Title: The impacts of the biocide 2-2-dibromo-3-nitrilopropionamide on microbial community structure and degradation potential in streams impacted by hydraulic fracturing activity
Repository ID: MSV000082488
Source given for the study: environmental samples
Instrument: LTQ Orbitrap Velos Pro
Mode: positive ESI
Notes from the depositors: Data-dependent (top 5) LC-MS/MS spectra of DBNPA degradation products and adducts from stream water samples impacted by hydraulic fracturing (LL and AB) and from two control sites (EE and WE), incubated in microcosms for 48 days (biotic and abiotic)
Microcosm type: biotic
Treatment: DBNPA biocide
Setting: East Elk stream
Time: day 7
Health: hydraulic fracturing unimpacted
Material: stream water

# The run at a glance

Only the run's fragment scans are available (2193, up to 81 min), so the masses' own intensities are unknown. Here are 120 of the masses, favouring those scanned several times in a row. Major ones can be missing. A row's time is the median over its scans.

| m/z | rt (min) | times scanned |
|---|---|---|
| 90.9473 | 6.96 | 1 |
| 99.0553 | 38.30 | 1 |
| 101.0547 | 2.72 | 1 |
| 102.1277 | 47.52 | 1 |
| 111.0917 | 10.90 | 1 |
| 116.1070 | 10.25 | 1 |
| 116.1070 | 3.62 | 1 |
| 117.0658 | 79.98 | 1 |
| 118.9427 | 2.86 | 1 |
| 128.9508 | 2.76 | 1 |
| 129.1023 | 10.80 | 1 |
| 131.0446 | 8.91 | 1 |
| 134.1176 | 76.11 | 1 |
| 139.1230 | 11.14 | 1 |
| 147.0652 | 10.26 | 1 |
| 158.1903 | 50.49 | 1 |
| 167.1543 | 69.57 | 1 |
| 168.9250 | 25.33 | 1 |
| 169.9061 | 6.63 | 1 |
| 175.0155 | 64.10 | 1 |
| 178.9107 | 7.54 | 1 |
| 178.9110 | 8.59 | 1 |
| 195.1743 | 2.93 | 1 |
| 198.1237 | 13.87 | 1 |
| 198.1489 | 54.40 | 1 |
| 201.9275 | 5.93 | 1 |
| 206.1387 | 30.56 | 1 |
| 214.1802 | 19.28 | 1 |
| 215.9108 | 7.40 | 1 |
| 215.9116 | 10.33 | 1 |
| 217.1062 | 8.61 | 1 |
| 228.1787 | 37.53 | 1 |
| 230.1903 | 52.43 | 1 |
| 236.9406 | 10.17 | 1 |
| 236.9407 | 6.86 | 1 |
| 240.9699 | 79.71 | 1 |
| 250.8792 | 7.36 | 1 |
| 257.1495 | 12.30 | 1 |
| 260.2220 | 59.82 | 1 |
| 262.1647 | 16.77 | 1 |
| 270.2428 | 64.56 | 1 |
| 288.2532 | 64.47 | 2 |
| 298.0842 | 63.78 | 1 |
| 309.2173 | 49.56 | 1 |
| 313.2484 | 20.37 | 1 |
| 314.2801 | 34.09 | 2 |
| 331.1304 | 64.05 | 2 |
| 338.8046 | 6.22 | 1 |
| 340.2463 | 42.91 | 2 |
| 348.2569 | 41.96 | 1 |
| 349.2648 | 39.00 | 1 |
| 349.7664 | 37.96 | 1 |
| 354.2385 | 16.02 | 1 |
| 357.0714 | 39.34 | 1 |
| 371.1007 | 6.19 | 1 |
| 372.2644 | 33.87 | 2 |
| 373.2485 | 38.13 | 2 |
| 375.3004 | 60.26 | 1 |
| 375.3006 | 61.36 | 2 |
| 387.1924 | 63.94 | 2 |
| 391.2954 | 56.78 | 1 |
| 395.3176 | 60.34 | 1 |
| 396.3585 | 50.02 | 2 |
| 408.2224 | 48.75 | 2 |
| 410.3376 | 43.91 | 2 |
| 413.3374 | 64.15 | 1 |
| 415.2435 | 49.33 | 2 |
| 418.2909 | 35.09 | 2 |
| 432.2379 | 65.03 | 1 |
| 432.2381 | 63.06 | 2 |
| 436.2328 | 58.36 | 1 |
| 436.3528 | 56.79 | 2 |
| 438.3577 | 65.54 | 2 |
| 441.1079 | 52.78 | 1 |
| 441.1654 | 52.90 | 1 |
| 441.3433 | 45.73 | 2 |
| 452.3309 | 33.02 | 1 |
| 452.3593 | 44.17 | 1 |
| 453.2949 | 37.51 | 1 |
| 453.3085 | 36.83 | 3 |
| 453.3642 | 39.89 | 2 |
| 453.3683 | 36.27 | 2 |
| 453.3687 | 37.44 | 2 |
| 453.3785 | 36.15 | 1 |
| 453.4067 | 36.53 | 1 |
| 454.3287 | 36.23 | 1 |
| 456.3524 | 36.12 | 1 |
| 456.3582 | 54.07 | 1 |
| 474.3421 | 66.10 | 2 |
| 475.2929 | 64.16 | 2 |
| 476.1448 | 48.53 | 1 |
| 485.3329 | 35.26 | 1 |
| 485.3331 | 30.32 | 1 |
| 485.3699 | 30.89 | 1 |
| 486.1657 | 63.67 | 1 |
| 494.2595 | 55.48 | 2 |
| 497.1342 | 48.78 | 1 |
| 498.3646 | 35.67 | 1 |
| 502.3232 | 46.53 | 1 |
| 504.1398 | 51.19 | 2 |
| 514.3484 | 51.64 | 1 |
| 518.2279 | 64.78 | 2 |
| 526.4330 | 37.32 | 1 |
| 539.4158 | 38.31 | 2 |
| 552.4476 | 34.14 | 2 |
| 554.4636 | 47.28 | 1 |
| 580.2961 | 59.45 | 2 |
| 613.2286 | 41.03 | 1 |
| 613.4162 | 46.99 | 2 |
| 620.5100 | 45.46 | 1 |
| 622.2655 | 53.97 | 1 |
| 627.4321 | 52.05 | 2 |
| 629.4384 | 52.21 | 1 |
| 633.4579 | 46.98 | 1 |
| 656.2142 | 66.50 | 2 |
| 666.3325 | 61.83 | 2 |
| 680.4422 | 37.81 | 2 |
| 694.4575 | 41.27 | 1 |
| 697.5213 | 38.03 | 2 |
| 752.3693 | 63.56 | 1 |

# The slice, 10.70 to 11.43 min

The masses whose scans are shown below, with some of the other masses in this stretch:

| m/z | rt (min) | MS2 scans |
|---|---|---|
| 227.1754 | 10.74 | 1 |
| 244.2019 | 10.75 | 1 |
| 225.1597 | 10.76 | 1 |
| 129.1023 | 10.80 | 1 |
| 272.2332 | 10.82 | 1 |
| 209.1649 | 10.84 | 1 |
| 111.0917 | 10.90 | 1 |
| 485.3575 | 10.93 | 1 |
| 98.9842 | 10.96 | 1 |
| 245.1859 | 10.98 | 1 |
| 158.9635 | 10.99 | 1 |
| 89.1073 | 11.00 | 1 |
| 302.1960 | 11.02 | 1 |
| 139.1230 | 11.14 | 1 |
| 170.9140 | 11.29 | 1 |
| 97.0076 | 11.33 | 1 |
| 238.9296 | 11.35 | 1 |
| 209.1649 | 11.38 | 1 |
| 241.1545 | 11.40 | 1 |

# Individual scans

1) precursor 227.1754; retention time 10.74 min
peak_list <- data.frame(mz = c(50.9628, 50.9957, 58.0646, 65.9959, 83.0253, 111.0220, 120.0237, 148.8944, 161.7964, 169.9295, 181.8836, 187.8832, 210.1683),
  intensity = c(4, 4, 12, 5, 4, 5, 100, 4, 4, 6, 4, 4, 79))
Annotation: Composition C12H23N2O2+; not identified further. This ion alone may not settle the call. Much of the strong signal is not assigned to this ion.

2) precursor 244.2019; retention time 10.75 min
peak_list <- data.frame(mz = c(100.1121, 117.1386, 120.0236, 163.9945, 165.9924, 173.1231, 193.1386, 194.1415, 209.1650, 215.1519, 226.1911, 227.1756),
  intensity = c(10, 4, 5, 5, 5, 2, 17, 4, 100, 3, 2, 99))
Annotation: C12H26N3O2+; most likely C12H25N3O2 as [M+H]+. No structure assigned. (p = 0.84).
Possible structures for C12H25N3O2 [M+H]+ (probability): 0.14 N'-(6-aminohexyl)hexanediamide, NCCCCCCNC(=O)CCCCC(N)=O; 0.86 not listed
Peaks: 100.1121 C6H14N+ (C6H12N2O2 lost); 209.1650 C12H21N2O+ (H2O + NH3 lost); 227.1756 C12H23N2O2+ (NH3 lost)

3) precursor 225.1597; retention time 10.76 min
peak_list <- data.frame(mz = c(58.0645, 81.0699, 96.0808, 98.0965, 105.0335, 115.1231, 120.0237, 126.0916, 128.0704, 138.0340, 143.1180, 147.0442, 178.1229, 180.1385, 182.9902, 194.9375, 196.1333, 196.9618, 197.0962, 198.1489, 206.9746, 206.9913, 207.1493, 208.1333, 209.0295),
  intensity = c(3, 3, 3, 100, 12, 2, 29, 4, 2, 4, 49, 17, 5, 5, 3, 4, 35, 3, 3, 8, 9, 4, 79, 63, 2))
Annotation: Composition C12H21N2O2+; not identified further. (p = 0.99).
Peaks: 98.0965 C6H12N+ (C6H9NO2 lost); 105.0335 C7H5O+; 126.0916 C7H12NO+ (C5H9NO lost); 143.1180 C7H15N2O+ (C5H6O lost); 178.1229 C11H16NO+ (CH5NO lost); 180.1385 C11H18NO+ (CH3NO lost); 196.1333 C11H18NO2+ (CH3N lost); 198.1489 C11H20NO2+ (HCN lost); 207.1493 C12H19N2O+ (H2O lost); 208.1333 C12H18NO2+ (NH3 lost)

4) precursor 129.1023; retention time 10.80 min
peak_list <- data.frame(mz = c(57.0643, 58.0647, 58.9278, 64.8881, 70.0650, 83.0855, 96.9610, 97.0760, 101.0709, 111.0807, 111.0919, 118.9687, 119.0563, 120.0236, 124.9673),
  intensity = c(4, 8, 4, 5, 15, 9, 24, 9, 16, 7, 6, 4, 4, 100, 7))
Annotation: C6H13N2O+; most likely C6H12N2O as [M+H]+. No structure assigned. Much of the strong signal is not assigned to this ion.

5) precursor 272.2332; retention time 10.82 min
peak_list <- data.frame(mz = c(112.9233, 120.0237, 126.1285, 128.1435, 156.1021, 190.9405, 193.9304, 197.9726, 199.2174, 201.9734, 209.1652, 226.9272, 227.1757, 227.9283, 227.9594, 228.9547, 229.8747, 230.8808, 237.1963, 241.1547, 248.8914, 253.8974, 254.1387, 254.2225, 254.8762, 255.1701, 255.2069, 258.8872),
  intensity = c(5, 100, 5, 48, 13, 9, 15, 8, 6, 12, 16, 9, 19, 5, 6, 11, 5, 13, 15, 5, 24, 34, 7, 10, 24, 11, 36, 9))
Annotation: Precursor loses NH3 to 255.2069, H2O + NH3 to 237.1963, C2H7N to 227.1757. Fragments with one fitting formula: 128.1435 C8H18N+, 126.1285 C8H16N+.

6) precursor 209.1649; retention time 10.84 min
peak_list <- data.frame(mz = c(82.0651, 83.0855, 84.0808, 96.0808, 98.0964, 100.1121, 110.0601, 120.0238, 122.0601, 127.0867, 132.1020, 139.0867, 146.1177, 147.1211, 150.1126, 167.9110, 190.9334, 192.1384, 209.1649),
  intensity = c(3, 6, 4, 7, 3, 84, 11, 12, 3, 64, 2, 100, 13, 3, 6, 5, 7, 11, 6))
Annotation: Composition C12H21N2O+; not identified further. (p = 1.00).
Peaks: 83.0855 C6H11+ (C6H10N2O lost); 84.0808 C5H10N+ (C7H11NO lost); 96.0808 C6H10N+ (C6H11NO lost); 100.1121 C6H14N+ (C6H7NO lost); 110.0601 C6H8NO+ (C6H13N lost); 127.0867 C6H11N2O+ (C6H10 lost); 139.0867 C7H11N2O+ (C5H10 lost); 192.1384 C12H18NO+ (NH3 lost); 209.1649 precursor

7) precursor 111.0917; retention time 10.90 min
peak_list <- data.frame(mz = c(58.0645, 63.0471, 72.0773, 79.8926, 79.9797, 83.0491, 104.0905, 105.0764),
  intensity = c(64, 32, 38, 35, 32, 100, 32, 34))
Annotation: Best ion formula, uncertain: C6H11N2+. Much of the strong signal is not assigned to this ion.

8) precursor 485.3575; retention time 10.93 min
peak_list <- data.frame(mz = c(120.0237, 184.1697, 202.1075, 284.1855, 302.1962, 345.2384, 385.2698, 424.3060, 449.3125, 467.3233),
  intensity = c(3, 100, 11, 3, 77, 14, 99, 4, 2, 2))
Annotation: Tentative formulas, best first: C26H49N2O6+ 0.36.

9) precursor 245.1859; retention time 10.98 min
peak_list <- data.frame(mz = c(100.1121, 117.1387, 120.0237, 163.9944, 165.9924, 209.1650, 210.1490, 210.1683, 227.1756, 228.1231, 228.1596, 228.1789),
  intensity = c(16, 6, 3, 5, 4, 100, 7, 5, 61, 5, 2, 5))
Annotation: C12H25N2O3+; most likely C12H24N2O3 as [M+H]+. No structure assigned. (p = 0.96).
Possible structures for C12H24N2O3 [M+H]+ (probability): 0.14 6-(6-aminohexylamino)-6-oxohexanoic acid, NCCCCCCNC(=O)CCCCC(=O)O (in silico); 0.86 not listed
Peaks: 100.1121 C6H14N+ (C6H11NO3 lost); 117.1387 C6H17N2+ (C6H8O3 lost); 209.1650 C12H21N2O+ (2 H2O lost); 210.1490 C12H20NO2+ (H2O + NH3 lost); 227.1756 C12H23N2O2+ (H2O lost)

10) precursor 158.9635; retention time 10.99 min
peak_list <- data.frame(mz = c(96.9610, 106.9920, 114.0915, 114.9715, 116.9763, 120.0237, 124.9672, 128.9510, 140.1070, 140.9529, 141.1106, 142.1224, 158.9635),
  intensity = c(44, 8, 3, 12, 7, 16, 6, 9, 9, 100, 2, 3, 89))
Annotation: Likely salt cluster ion. (p = 0.80)

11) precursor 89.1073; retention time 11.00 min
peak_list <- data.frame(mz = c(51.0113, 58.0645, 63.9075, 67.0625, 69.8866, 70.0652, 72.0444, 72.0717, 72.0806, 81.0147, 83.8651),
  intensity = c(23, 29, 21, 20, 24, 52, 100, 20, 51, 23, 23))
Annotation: C4H13N2+; most likely C4H12N2 as [M+H]+. No structure assigned. Much of the strong signal is not assigned to this ion.

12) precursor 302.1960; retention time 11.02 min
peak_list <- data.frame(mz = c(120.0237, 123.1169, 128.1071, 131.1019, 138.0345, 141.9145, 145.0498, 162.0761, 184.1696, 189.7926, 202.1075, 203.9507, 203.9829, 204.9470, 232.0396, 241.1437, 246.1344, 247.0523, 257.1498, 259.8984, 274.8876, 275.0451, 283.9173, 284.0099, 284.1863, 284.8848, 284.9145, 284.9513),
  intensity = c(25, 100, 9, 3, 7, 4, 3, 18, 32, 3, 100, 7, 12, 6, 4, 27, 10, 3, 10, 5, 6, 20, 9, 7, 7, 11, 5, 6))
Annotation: C15H28NO5+; most likely C15H27NO5 as [M+H]+. No structure assigned. (p = 0.89). Likely class: Fatty Acyls.
Possible structures for C15H27NO5 [M+H]+ (probability): 0.15 CC1(C)CC(OC(=O)CCC(=O)O)CC(C)(C)N1CCO; 0.08 CC1(C)CC(O)CC(C)(C)N1CCOC(=O)CCC(=O)O; 0.04 CCON1C(C)(C)CC(OC(=O)CCC(=O)O)CC1(C)C; 0.04 CC(O)N1C(C)(C)CC(OC(=O)CCC(=O)O)CC1(C)C; 0.69 not listed
Peaks: 123.1169 C9H15+ (C6H13NO5 lost); 128.1071 C7H14NO+ (C8H14O4 lost); 162.0761 C6H12NO4+ (C9H16O lost); 184.1696 C11H22NO+ (C4H6O4 lost); 202.1075 C9H16NO4+ (C6H12O lost); 241.1437 C13H21O4+ (C2H7NO lost); 246.1344 C11H20NO5+ (C4H8 lost); 284.1863 C15H26NO4+ (H2O lost)

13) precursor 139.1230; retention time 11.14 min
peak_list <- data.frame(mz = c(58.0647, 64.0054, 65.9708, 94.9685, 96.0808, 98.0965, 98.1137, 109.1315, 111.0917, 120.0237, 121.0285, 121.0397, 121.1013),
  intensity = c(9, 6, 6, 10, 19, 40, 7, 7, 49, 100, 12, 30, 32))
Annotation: Best ion formula, uncertain: C8H15N2+. Much of the strong signal is not assigned to this ion.

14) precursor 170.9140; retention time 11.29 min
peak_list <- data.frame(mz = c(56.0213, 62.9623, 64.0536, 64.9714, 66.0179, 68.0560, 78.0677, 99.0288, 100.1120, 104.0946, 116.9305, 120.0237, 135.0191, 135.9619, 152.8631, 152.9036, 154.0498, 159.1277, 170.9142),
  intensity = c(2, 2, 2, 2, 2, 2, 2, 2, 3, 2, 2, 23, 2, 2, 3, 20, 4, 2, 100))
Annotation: Likely inorganic or metal-containing ion. This scan alone may not settle the call. (p = 0.68)

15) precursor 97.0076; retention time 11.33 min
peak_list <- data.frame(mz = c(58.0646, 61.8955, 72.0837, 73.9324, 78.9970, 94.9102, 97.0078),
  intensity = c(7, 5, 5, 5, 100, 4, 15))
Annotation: Precursor loses H2O to 78.9970.

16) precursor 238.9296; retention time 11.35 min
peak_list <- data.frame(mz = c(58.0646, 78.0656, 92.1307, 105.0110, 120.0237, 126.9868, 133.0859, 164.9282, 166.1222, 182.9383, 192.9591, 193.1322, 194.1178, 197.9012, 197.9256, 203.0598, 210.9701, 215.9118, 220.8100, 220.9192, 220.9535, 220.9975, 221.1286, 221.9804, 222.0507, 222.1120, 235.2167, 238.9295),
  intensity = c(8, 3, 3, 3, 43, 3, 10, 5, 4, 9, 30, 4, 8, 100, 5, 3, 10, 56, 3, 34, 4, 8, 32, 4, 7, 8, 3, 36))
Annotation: Likely inorganic or metal-containing ion. (p = 0.80)

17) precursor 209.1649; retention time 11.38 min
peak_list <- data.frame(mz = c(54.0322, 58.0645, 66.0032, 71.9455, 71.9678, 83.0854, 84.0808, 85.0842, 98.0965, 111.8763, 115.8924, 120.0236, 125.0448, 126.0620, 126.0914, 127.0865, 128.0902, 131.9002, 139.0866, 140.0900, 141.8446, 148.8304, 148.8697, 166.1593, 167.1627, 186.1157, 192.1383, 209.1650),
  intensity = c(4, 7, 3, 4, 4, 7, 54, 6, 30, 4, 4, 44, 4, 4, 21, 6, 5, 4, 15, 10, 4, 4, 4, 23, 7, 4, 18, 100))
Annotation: Composition C12H21N2O+; not identified further. (p = 0.99).
Peaks: 58.0645 C3H8N+ (C9H13NO lost); 83.0854 C6H11+ (C6H10N2O lost); 84.0808 C5H10N+ (C7H11NO lost); 98.0965 C6H12N+ (C6H9NO lost); 126.0914 C7H12NO+ (C5H9N lost); 127.0865 C6H11N2O+ (C6H10 lost); 139.0866 C7H11N2O+ (C5H10 lost); 166.1593 C11H20N+ (HNCO lost); 192.1383 C12H18NO+ (NH3 lost); 209.1650 precursor

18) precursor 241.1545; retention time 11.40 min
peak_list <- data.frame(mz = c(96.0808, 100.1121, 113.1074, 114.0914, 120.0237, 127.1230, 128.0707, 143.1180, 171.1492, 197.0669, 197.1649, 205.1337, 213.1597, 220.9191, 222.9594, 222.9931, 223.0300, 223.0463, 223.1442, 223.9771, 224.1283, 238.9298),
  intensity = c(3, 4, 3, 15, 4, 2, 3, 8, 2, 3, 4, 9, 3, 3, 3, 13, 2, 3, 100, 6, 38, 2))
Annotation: C12H21N2O3+; most likely C12H20N2O3 as [M+H]+. No structure assigned. (p = 0.84).
Peaks: 114.0914 C6H12NO+ (C6H9NO2 lost); 143.1180 C7H15N2O+ (C5H6O2 lost); 197.1649 C11H21N2O+ (CO2 lost); 205.1337 C12H17N2O+ (2 H2O lost); 223.1442 C12H19N2O2+ (H2O lost); 224.1283 C12H18NO3+ (NH3 lost)

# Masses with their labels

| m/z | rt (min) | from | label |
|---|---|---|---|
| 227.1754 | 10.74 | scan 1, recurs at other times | probably C12H23N2O2+ (the spectrum may be mixed) (perhaps background, or a peak's tail) |
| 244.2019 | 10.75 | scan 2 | probably C12H25N3O2 [M+H]+ |
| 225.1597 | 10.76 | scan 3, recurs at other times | C12H21N2O2+ (perhaps background, or a peak's tail) |
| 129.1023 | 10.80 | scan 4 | probably C6H12N2O [M+H]+ (the spectrum may be mixed) |
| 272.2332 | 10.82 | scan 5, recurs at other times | no label (perhaps background, or a peak's tail) |
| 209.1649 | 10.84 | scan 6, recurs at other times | C12H21N2O+ (perhaps background, or a peak's tail) |
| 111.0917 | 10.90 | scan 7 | tentatively C6H11N2+ (the spectrum may be mixed) |
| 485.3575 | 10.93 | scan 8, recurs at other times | no label (perhaps background, or a peak's tail) |
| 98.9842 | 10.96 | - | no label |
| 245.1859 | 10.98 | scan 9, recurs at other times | probably C12H24N2O3 [M+H]+ (perhaps background, or a peak's tail) |
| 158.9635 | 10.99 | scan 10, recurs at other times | probably a salt cluster ion (perhaps background, or a peak's tail) |
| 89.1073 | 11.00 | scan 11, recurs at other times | probably C4H12N2 [M+H]+ (the spectrum may be mixed) (perhaps background, or a peak's tail) |
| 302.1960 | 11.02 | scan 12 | probably C15H27NO5 [M+H]+ |
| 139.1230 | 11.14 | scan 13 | tentatively C8H15N2+ (the spectrum may be mixed) |
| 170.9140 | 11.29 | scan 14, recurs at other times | probably an inorganic or metal-containing ion (perhaps background, or a peak's tail) |
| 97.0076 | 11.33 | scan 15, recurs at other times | no label (perhaps background, or a peak's tail) |
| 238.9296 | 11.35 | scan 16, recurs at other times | probably an inorganic or metal-containing ion (perhaps background, or a peak's tail) |
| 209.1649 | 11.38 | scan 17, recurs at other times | C12H21N2O+ (perhaps background, or a peak's tail) |
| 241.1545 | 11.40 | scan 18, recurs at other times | probably C12H20N2O3 [M+H]+ (perhaps background, or a peak's tail) |